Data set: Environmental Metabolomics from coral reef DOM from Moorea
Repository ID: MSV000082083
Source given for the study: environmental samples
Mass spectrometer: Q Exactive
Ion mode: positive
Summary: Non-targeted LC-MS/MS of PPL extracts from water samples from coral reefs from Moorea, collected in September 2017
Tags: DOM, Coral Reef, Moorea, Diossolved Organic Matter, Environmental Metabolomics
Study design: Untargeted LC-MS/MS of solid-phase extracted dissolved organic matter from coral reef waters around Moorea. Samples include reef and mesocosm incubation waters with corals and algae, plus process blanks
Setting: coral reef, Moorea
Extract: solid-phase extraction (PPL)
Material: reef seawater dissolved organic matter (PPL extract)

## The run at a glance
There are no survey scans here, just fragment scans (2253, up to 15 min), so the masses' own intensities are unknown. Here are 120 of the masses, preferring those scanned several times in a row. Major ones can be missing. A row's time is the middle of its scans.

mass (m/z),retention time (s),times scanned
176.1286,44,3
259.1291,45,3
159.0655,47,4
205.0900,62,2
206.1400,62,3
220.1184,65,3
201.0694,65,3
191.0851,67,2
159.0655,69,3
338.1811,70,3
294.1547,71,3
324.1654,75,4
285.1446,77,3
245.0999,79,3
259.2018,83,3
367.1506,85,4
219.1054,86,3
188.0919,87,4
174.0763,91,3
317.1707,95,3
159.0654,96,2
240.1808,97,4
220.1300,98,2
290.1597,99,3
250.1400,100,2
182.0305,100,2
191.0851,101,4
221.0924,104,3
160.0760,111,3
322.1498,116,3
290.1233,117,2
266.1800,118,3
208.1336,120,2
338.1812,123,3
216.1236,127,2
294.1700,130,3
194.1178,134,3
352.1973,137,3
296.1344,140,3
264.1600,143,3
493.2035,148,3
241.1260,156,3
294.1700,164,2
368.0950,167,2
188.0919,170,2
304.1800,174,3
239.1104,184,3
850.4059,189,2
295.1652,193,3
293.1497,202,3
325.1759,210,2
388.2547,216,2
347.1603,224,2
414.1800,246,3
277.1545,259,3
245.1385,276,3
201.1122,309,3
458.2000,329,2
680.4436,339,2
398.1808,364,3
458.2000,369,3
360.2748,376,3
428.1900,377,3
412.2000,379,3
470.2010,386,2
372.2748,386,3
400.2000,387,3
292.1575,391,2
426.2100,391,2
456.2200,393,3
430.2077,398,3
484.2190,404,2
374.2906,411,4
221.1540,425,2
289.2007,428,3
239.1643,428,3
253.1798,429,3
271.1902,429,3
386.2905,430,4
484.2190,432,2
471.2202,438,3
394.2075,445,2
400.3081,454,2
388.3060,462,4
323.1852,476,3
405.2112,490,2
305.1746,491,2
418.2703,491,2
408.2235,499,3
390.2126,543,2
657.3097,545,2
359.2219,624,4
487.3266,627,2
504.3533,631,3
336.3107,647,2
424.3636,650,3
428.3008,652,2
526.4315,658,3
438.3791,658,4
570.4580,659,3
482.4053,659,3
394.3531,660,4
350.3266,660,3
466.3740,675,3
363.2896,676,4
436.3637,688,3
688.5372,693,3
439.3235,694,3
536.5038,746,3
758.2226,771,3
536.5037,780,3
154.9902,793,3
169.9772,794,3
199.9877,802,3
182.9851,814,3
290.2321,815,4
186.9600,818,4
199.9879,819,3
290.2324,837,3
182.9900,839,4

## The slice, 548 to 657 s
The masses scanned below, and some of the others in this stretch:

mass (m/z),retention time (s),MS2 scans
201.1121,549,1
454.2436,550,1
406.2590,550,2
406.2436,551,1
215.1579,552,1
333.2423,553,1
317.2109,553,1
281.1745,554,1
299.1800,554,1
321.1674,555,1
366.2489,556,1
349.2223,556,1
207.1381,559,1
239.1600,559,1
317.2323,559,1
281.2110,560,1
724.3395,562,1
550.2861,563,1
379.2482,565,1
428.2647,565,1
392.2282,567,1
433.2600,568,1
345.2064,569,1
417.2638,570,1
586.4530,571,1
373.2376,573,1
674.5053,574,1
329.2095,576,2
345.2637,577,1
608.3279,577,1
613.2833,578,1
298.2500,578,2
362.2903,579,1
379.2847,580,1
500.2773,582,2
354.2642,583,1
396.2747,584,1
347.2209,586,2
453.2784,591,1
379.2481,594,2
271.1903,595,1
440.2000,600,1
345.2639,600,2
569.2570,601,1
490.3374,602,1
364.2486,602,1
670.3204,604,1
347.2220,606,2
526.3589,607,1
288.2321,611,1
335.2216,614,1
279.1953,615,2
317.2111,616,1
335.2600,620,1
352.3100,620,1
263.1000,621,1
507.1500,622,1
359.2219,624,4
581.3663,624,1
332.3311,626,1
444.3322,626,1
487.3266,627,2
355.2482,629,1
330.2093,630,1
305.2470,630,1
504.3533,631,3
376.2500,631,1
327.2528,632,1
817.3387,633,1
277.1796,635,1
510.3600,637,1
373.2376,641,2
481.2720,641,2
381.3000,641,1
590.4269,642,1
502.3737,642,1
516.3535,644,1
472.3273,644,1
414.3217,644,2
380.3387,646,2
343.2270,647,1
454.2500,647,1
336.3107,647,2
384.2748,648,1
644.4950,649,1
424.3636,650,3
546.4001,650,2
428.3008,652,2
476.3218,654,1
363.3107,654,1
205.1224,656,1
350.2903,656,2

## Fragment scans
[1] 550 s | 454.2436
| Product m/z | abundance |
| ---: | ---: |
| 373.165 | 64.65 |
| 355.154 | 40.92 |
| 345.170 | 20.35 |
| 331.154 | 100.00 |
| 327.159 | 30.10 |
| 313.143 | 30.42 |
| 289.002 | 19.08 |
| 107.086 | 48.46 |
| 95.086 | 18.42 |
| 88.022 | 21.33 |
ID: Ion C23H36NO8+, likely [M+NH4]+ of C23H32O8; structure open. Estimated probability 1.00.
Peak assignments: 373.165: C21H25O6+; 355.154: C21H23O5+; 345.170: C20H25O5+; 327.159: C20H23O4+; 107.086: C8H11+; 95.086: C7H11+

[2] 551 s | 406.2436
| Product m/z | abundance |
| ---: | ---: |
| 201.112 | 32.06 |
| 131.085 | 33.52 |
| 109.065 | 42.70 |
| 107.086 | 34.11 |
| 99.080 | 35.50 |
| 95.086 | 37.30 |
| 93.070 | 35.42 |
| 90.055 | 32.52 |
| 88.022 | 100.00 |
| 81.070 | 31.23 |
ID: Ion formula probably C19H36NO8+. Estimated probability 0.62.
Peak assignments: 201.112: C10H17O4+; 131.085: C10H11+; 109.065: C7H9O+; 107.086: C8H11+; 99.080: C6H11O+; 95.086: C7H11+; 93.070: C7H9+; 90.055: C3H8NO2+; 81.070: C6H9+

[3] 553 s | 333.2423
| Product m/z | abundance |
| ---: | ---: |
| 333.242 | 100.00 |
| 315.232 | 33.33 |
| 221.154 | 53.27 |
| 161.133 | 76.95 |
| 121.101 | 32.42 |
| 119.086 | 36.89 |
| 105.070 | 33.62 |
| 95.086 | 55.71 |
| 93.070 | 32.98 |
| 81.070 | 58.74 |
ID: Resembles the [M+H-H2O]+ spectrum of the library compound (CC(C=O)=CCCC(C)C1CCC(C)C12CC=C(C)C(O)C2, m/z 287.2369); the precursor differs by +CH2O2. (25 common, 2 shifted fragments) Ion formula C21H33O3+. The link is tentative.
Peak assignments: 333.242: C21H33O3+ precursor; 315.232: C21H31O2+ (H2O lost); 221.154: C14H21O2+; 161.133: C12H17+; 121.101: C9H13+; 119.086: C9H11+; 105.070: C8H9+; 95.086: C7H11+; 93.070: C7H9+; 81.070: C6H9+

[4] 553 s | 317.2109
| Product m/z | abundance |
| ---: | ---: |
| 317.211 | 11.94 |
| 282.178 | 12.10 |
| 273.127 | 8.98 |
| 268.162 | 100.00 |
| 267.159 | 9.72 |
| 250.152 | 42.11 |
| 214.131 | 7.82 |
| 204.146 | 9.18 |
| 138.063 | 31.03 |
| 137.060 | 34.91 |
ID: Ion formula probably C20H29O3+. Some main peaks are unassigned, so the spectrum may be mixed.

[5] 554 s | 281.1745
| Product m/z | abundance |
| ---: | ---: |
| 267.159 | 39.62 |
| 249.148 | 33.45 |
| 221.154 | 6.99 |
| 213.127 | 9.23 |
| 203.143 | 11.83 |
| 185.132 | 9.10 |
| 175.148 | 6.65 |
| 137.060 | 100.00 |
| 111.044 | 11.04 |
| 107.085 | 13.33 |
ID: Ion C16H25O4+, likely [M+H]+ of C16H24O4; structure open. Estimated probability 0.86.
Peak assignments: 267.159: C15H23O4+ (CH2 lost); 249.148: C15H21O3+ (CH4O lost); 221.154: C14H21O2+ (C2H4O2 lost); 213.127: C15H17O+; 203.143: C14H19O+ (C2H6O3 lost); 185.132: C14H17+; 175.148: C13H19+; 137.060: C8H9O2+; 111.044: C6H7O2+; 107.085: C8H11+

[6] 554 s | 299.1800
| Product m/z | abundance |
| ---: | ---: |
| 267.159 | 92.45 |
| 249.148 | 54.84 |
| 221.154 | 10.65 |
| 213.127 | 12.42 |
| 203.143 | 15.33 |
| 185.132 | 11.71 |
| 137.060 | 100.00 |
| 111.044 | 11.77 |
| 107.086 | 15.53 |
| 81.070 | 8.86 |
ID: Low-mass fragments fit 111.044 C6H7O2+, 107.086 C8H11+, 81.070 C6H9+.

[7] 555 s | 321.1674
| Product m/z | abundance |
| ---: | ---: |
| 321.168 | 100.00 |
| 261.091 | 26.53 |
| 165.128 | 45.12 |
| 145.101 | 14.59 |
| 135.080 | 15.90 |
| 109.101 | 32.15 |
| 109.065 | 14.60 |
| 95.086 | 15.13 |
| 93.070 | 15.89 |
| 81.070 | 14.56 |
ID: Ion formula probably C16H26NaO5+. This scan alone may not settle the call. Estimated probability 0.70.
Peak assignments: 321.168: C16H26NaO5+ precursor; 165.128: C11H17O+; 145.101: C11H13+; 135.080: C9H11O+; 109.101: C8H13+; 109.065: C7H9O+; 95.086: C7H11+; 93.070: C7H9+; 81.070: C6H9+

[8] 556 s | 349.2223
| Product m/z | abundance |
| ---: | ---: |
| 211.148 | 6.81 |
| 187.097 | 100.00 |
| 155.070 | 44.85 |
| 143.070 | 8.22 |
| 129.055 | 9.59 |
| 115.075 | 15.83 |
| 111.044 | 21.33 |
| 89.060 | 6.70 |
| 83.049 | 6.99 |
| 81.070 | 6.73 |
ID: Ion C17H33O7+, likely [M+H]+ of C17H32O7; structure open. Estimated probability 0.98.
Peak assignments: 187.097: C9H15O4+; 155.070: C8H11O3+; 143.070: C7H11O3+; 129.055: C6H9O3+; 115.075: C6H11O2+; 111.044: C6H7O2+; 89.060: C4H9O2+; 83.049: C5H7O+; 81.070: C6H9+

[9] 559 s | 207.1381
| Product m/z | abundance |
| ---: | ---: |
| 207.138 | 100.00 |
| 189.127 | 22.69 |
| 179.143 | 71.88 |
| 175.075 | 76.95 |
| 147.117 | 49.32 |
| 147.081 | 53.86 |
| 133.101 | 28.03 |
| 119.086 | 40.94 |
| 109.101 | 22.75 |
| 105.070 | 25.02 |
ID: The ion is C13H19O2+. Estimated probability 1.00.
Peak assignments: 207.138: C13H19O2+ precursor; 189.127: C13H17O+ (H2O lost); 179.143: C12H19O+ (CO lost); 147.117: C11H15+ (C2H4O2 lost); 147.081: C10H11O+ (C3H8O lost); 133.101: C10H13+ (C3H6O2 lost); 119.086: C9H11+ (C4H8O2 lost); 109.101: C8H13+ (C5H6O2 lost); 105.070: C8H9+

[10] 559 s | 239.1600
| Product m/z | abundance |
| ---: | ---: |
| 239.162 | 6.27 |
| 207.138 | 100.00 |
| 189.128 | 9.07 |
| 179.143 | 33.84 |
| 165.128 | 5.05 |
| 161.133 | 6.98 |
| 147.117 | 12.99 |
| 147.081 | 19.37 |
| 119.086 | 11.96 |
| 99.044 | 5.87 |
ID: No annotation.

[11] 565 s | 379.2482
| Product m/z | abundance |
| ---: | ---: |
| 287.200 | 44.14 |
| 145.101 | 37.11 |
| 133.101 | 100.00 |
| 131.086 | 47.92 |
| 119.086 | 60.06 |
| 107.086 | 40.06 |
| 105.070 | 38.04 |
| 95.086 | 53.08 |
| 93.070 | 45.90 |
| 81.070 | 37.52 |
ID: Ion C22H35O5+, likely [M+H]+ of C22H34O5; structure open. Estimated probability 0.98.
Peak assignments: 287.200: C19H27O2+ (C3H8O3 lost); 145.101: C11H13+; 133.101: C10H13+; 131.086: C10H11+; 119.086: C9H11+; 107.086: C8H11+; 105.070: C8H9+; 95.086: C7H11+; 93.070: C7H9+; 81.070: C6H9+

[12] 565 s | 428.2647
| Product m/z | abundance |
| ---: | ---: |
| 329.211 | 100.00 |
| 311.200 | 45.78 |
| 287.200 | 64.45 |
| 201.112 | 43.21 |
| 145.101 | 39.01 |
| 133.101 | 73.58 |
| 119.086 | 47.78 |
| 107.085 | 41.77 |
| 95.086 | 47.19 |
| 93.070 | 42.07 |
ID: Ion C22H38NO7+, likely [M+NH4]+ of C22H34O7; structure open. Estimated probability 0.95.
Peak assignments: 329.211: C21H29O3+; 311.200: C21H27O2+; 287.200: C19H27O2+; 201.112: C10H17O4+; 145.101: C11H13+; 133.101: C10H13+; 119.086: C9H11+; 107.085: C8H11+; 95.086: C7H11+; 93.070: C7H9+

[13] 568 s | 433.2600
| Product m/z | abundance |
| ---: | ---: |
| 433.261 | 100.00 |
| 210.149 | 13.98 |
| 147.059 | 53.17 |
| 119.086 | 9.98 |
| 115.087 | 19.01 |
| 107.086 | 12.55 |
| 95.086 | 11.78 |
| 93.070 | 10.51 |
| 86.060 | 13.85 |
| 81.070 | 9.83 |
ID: Ion C25H37O6+, likely [M+H]+ of C25H36O6; structure open. Estimated probability 0.80.
Peak assignments: 433.261: C25H37O6+ precursor; 119.086: C9H11+; 107.086: C8H11+; 95.086: C7H11+; 93.070: C7H9+; 81.070: C6H9+

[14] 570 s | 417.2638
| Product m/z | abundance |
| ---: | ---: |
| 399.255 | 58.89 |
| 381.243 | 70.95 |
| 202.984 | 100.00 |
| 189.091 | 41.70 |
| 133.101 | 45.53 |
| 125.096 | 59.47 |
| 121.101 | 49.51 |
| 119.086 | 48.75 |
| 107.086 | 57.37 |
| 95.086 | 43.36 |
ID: The ion is C25H37O5+. Estimated probability 0.99.
Peak assignments: 399.255: C25H35O4+ (H2O lost); 381.243: C25H33O3+ (2 H2O lost); 189.091: C12H13O2+; 133.101: C10H13+; 125.096: C8H13O+; 121.101: C9H13+; 119.086: C9H11+; 107.086: C8H11+; 95.086: C7H11+

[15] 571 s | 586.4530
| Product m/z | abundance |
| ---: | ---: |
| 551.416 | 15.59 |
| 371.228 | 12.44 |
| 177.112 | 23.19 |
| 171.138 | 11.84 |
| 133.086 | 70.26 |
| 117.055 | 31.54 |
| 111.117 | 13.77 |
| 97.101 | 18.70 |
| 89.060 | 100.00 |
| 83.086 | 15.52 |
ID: Ion C29H64NO10+, likely [M+NH4]+ of C29H60O10; structure open. Estimated probability 0.92.
Peak assignments: 551.416: C29H59O9+ (H2O + NH3 lost); 371.228: C16H35O9+; 177.112: C8H17O4+; 171.138: C10H19O2+; 133.086: C6H13O3+; 117.055: C5H9O3+; 111.117: C8H15+; 97.101: C7H13+; 89.060: C4H9O2+; 83.086: C6H11+

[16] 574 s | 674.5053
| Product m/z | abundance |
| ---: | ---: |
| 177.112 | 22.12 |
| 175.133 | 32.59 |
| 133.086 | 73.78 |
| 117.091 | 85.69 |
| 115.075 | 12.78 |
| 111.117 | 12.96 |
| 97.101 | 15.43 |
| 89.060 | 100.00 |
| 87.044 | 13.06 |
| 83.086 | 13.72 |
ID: Ion C33H72NO12+, likely [M+NH4]+ of C33H68O12; structure open. Estimated probability 0.95. Class: Organooxygen compounds.
Peak assignments: 177.112: C8H17O4+; 175.133: C9H19O3+; 133.086: C6H13O3+; 117.091: C6H13O2+; 115.075: C6H11O2+; 111.117: C8H15+; 97.101: C7H13+; 89.060: C4H9O2+; 87.044: C4H7O2+; 83.086: C6H11+
Chance of each structure for C33H68O12 [M+NH4]+: CCCCCCCCOCC(C)OCC(C)OCC(C)OCCOCCOCCOCCOCCOCCOCCOCCO (in silico) 0.15; something else 0.85

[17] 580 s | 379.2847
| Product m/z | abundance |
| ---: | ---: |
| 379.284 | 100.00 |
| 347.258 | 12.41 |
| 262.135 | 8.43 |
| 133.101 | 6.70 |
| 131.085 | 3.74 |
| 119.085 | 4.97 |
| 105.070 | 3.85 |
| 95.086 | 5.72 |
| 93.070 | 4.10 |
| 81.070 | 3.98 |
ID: Ion formula probably C23H39O4+. Estimated probability 0.85.
Peak assignments: 379.284: C23H39O4+ precursor; 347.258: C22H35O3+ (CH4O lost); 133.101: C10H13+; 131.085: C10H11+; 119.085: C9H11+; 105.070: C8H9+; 95.086: C7H11+; 93.070: C7H9+; 81.070: C6H9+

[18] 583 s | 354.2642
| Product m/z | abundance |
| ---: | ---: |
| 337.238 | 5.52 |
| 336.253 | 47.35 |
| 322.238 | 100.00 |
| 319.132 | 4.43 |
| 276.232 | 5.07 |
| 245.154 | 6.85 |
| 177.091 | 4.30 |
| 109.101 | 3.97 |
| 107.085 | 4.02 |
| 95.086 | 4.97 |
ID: The ion is C20H36NO4+. Estimated probability 1.00.
Peak assignments: 337.238: C20H33O4+ (NH3 lost); 336.253: C20H34NO3+ (H2O lost); 322.238: C19H32NO3+ (CH4O lost); 276.232: C18H30NO+ (C2H6O3 lost); 177.091: C11H13O2+; 107.085: C8H11+; 95.086: C7H11+

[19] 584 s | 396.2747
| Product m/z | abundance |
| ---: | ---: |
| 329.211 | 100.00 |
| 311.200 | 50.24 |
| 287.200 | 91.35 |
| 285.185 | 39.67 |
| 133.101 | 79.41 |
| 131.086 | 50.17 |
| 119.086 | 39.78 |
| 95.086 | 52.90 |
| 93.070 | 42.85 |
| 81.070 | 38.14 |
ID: The ion is C22H38NO5+. Estimated probability 1.00.
Peak assignments: 329.211: C21H29O3+; 311.200: C21H27O2+; 287.200: C19H27O2+; 285.185: C19H25O2+; 133.101: C10H13+; 131.086: C10H11+; 119.086: C9H11+; 95.086: C7H11+; 93.070: C7H9+; 81.070: C6H9+

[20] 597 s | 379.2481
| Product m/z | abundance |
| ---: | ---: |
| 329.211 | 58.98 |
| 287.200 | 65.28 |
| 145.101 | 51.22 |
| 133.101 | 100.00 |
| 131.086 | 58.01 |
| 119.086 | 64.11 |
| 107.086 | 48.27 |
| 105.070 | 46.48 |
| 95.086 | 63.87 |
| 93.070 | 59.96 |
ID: Ion C22H35O5+, likely [M+H]+ of C22H34O5; structure open. Estimated probability 0.98.
Peak assignments: 329.211: C21H29O3+; 287.200: C19H27O2+ (C3H8O3 lost); 145.101: C11H13+; 133.101: C10H13+; 131.086: C10H11+; 119.086: C9H11+; 107.086: C8H11+; 105.070: C8H9+; 95.086: C7H11+; 93.070: C7H9+

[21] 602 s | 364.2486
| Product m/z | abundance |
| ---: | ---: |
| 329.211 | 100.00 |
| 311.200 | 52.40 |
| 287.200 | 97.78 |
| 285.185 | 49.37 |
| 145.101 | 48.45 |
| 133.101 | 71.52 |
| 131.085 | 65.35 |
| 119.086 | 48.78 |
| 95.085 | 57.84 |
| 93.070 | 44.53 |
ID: Ion C21H34NO4+, likely [M+NH4]+ of C21H30O4; structure open. Estimated probability 0.97.
Peak assignments: 329.211: C21H29O3+ (H2O + NH3 lost); 311.200: C21H27O2+ (2 H2O + NH3 lost); 287.200: C19H27O2+ (C2H7NO2 lost); 285.185: C19H25O2+; 145.101: C11H13+; 133.101: C10H13+; 131.085: C10H11+; 119.086: C9H11+; 95.085: C7H11+; 93.070: C7H9+

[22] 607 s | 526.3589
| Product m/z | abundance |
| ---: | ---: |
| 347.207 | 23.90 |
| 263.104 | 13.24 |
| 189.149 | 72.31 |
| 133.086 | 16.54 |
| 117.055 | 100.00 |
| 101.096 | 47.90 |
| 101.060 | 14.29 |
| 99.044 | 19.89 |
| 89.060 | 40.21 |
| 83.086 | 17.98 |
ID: Ion C25H52NO10+, likely [M+NH4]+ of C25H48O10; structure open. Estimated probability 0.96.
Peak assignments: 189.149: C10H21O3+; 133.086: C6H13O3+; 117.055: C5H9O3+; 101.096: C6H13O+; 101.060: C5H9O2+; 99.044: C5H7O2+; 89.060: C4H9O2+; 83.086: C6H11+
Chance of each structure for C25H48O10 [M+NH4]+: bis[2-[2-(2-butoxyethoxy)ethoxy]ethyl] pentanedioate, CCCCOCCOCCOCCOC(=O)CCCC(=O)OCCOCCOCCOCCCC 0.18; something else 0.82

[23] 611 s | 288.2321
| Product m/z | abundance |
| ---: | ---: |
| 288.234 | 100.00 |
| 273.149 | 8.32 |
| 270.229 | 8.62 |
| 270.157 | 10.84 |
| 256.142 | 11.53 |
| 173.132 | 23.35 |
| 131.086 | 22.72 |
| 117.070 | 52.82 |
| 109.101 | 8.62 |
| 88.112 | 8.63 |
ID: Ion C19H30NO+, likely [M+H]+ of C19H29NO; structure open. Estimated probability 0.82.
Peak assignments: 288.234: C19H30NO+ precursor; 173.132: C13H17+; 131.086: C10H11+; 117.070: C9H9+; 109.101: C8H13+; 88.112: C5H14N+

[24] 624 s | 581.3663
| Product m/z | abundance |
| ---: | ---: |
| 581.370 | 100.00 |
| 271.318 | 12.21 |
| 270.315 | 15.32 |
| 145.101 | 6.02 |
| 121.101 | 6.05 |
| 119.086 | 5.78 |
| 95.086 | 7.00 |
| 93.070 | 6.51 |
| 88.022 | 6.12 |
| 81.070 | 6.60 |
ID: Low-mass fragments fit 145.101 C11H13+, 121.101 C9H13+, 119.086 C9H11+, 95.086 C7H11+, 93.070 C7H9+, 81.070 C6H9+.

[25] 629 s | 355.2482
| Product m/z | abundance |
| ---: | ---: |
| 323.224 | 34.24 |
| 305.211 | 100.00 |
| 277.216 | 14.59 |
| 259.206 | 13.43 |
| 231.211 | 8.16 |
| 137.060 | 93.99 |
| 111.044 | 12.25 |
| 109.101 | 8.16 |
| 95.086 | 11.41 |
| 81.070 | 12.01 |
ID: Ion C20H35O5+, likely [M+H]+ of C20H34O5; structure open. Estimated probability 0.94.
Peak assignments: 305.211: C19H29O3+; 277.216: C18H29O2+ (C2H6O3 lost); 259.206: C18H27O+; 231.211: C17H27+; 137.060: C8H9O2+; 111.044: C6H7O2+; 109.101: C8H13+; 95.086: C7H11+; 81.070: C6H9+

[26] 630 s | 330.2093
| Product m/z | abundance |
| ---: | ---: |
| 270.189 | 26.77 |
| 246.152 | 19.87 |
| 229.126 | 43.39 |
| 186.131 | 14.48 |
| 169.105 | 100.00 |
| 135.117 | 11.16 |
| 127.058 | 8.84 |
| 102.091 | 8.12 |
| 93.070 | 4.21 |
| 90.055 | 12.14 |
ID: Ion C17H32NO3S+, likely [M+H]+ of C17H31NO3S; structure open. Estimated probability 0.93.
Peak assignments: 270.189: C15H28NOS+ (C2H4O2 lost); 246.152: C12H24NO2S+ (C5H8O lost); 229.126: C12H21O2S+; 186.131: C10H20NS+; 169.105: C10H17S+; 135.117: C10H15+; 127.058: C7H11S+; 102.091: C5H12NO+; 93.070: C7H9+; 90.055: C3H8NO2+

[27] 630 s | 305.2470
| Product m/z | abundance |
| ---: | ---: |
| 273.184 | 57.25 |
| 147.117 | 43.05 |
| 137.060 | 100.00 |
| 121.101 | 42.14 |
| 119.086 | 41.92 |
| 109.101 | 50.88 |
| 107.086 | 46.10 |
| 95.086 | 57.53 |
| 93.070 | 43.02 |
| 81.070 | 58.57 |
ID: The ion is C20H33O2+. Estimated probability 1.00.
Peak assignments: 147.117: C11H15+; 137.060: C8H9O2+; 121.101: C9H13+; 119.086: C9H11+; 109.101: C8H13+; 107.086: C8H11+; 95.086: C7H11+; 93.070: C7H9+; 81.070: C6H9+

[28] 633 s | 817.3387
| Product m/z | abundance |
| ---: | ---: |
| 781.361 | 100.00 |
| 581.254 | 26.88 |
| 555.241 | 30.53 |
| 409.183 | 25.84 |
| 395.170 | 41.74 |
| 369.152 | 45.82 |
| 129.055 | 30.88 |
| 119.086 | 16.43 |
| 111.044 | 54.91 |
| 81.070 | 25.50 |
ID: Precursor loses HCl to 781.361. Low-mass fragments fit 129.055 C6H9O3+, 119.086 C9H11+, 111.044 C6H7O2+, 81.070 C6H9+.

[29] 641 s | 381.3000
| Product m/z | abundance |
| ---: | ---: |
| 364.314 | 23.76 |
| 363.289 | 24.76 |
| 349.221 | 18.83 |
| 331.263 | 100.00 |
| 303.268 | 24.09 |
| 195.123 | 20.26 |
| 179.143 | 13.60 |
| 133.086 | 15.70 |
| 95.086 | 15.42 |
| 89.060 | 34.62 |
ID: Ion C23H41O4+, likely [M+H]+ of C23H40O4; structure open. Estimated probability 0.91.
Peak assignments: 363.289: C23H39O3+ (H2O lost); 331.263: C22H35O2+; 303.268: C21H35O+ (C2H6O3 lost); 179.143: C12H19O+; 95.086: C7H11+

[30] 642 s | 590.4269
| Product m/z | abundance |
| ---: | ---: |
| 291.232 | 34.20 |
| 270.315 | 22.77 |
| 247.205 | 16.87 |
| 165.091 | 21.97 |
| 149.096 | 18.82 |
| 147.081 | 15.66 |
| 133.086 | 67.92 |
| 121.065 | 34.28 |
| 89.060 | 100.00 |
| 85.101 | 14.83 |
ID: The ion is C31H60NO9+. Estimated probability 1.00. Class: Phenol ethers.
Peak assignments: 291.232: C19H31O2+; 270.315: C18H40N+; 165.091: C10H13O2+; 149.096: C10H13O+; 147.081: C10H11O+; 121.065: C8H9O+; 85.101: C6H13+

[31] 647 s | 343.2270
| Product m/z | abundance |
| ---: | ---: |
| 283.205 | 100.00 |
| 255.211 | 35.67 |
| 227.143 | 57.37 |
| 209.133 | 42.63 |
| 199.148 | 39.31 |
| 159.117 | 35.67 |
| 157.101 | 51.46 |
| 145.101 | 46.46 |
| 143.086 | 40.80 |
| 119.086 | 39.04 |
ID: The ion is C22H31O3+. Estimated probability 1.00.
Peak assignments: 283.205: C20H27O+ (C2H4O2 lost); 255.211: C19H27+ (C3H4O3 lost); 227.143: C16H19O+; 209.133: C16H17+; 199.148: C15H19+; 159.117: C12H15+; 157.101: C12H13+; 145.101: C11H13+; 143.086: C11H11+; 119.086: C9H11+

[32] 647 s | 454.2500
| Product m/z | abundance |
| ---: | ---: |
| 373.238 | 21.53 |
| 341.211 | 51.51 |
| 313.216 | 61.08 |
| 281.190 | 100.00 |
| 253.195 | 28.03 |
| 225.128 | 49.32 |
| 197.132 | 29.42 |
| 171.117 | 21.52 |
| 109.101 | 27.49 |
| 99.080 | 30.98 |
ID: Candidate ion formulas, none certain: C29H32N3O2+ 0.13. Low-mass fragments fit 171.117 C13H15+, 109.101 C8H13+, 99.080 C6H11O+.

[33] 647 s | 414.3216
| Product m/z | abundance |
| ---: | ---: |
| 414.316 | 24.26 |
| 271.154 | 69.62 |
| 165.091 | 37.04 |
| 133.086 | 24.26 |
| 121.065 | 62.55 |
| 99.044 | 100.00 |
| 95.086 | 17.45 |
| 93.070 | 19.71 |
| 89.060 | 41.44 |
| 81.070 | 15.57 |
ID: The ion is C23H44NO5+. Estimated probability 1.00.
Peak assignments: 271.154: C14H23O5+; 165.091: C10H13O2+; 121.065: C8H9O+; 99.044: C5H7O2+; 95.086: C7H11+; 93.070: C7H9+; 81.070: C6H9+

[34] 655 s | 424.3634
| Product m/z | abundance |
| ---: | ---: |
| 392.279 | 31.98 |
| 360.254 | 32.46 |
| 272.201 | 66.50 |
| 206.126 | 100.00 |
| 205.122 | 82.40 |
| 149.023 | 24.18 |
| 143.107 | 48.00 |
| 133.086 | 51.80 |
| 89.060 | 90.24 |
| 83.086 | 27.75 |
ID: Ion formula probably C22H50NO6+.

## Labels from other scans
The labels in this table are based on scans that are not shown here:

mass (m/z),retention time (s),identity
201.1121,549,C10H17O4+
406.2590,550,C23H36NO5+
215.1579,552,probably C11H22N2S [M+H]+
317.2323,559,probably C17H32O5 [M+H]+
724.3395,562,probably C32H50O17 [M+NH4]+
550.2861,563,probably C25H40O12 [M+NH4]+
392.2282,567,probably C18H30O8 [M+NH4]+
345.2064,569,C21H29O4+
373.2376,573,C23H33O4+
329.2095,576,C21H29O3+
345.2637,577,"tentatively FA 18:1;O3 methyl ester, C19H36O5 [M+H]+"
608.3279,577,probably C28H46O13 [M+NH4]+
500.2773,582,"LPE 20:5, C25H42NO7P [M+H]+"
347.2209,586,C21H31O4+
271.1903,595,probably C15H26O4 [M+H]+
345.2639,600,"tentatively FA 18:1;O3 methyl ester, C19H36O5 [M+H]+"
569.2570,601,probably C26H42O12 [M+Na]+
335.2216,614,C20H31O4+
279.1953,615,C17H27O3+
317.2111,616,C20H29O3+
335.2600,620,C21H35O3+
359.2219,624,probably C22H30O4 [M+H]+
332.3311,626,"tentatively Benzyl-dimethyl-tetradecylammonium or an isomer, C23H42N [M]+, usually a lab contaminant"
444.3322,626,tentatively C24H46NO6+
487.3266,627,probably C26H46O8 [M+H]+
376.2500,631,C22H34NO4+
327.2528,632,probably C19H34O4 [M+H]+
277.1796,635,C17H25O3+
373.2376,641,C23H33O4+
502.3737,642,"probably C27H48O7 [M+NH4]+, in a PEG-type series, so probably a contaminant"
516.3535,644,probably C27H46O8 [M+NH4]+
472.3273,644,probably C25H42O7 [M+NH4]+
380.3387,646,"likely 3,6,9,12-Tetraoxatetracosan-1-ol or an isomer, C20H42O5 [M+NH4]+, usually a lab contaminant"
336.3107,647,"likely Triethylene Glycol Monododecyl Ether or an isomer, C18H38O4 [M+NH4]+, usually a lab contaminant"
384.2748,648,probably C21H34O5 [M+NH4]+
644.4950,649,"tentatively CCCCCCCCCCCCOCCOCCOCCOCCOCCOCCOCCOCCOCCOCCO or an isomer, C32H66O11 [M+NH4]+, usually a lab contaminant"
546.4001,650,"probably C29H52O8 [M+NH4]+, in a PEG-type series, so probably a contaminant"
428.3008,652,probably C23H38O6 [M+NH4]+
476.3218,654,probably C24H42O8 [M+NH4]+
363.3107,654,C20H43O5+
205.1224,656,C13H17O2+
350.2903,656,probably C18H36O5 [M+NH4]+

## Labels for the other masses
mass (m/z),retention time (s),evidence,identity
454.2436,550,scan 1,probably C23H32O8 [M+NH4]+
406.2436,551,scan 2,tentatively C19H36NO8+
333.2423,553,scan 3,C21H33O3+
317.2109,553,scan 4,tentatively C20H29O3+ (the spectrum may be mixed)
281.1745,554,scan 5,probably C16H24O4 [M+H]+
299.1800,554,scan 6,no label
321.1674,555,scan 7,tentatively C16H26NaO5+
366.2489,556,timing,probably [M+NH4]+ of the molecule that gives 349.2223 (C17H32O7)
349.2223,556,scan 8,probably C17H32O7 [M+H]+
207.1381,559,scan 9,C13H19O2+
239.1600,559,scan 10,no label
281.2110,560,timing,probably [M+H-2H2O]+ of the molecule that gives 317.2323 (C17H32O5)
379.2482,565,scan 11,probably C22H34O5 [M+H]+
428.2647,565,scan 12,probably C22H34O7 [M+NH4]+
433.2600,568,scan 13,probably C25H36O6 [M+H]+
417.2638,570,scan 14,C25H37O5+
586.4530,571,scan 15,probably C29H60O10 [M+NH4]+
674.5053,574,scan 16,probably C33H68O12 [M+NH4]+
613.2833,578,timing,probably [M+Na]+ of the molecule that gives 608.3279 (C28H46O13)
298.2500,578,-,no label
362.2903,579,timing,probably [M+NH4]+ of the molecule that gives 345.2637 (tentatively FA 18:1;O3 methyl ester)
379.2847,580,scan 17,tentatively C23H39O4+
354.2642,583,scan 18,C20H36NO4+
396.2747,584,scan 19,C22H38NO5+
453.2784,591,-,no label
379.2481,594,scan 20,probably C22H34O5 [M+H]+
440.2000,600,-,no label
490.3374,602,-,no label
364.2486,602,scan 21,probably C21H30O4 [M+NH4]+
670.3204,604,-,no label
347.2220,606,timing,probably [M+H]+ of the molecule that gives 364.2486 (C21H30O4)
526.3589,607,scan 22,probably C25H48O10 [M+NH4]+
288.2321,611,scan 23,probably C19H29NO [M+H]+
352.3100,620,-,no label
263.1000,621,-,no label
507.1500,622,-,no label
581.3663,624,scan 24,no label
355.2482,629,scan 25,probably C20H34O5 [M+H]+
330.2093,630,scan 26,probably C17H31NO3S [M+H]+
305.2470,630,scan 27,C20H33O2+
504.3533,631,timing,probably [M+NH4]+ of the molecule that gives 487.3266 (C26H46O8)
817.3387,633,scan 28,no label
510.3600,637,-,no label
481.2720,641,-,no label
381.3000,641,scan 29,probably C23H40O4 [M+H]+
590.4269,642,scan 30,C31H60NO9+
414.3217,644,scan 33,"C23H44NO5+, in a PEG-type series, so probably a contaminant"
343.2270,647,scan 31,C22H31O3+
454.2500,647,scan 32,no label
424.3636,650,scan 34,"tentatively C22H50NO6+, in a PEG-type series, so probably a contaminant"

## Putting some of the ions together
- At 556 s, 2 masses probably come from one molecule, C17H32O7: 349.2223 [M+H]+ and 366.2489 [M+NH4]+.
- At 559 s, 2 masses probably come from one molecule, C17H32O5: 317.2323 [M+H]+ and 281.2110 [M+H-2H2O]+.
- At 577 s, 2 masses probably come from one molecule, tentatively FA 18:1;O3 methyl ester (C19H36O5): 345.2637 [M+H]+ and 362.2903 [M+NH4]+.
- At 577 s, 2 masses probably come from one molecule, C28H46O13: 608.3279 [M+NH4]+ and 613.2833 [M+Na]+.
- At 602 s, 2 masses probably come from one molecule, C21H30O4: 364.2486 [M+NH4]+ and 347.2220 [M+H]+.
- At 627 s, 2 masses probably come from one molecule, C26H46O8: 487.3266 [M+H]+ and 504.3533 [M+NH4]+.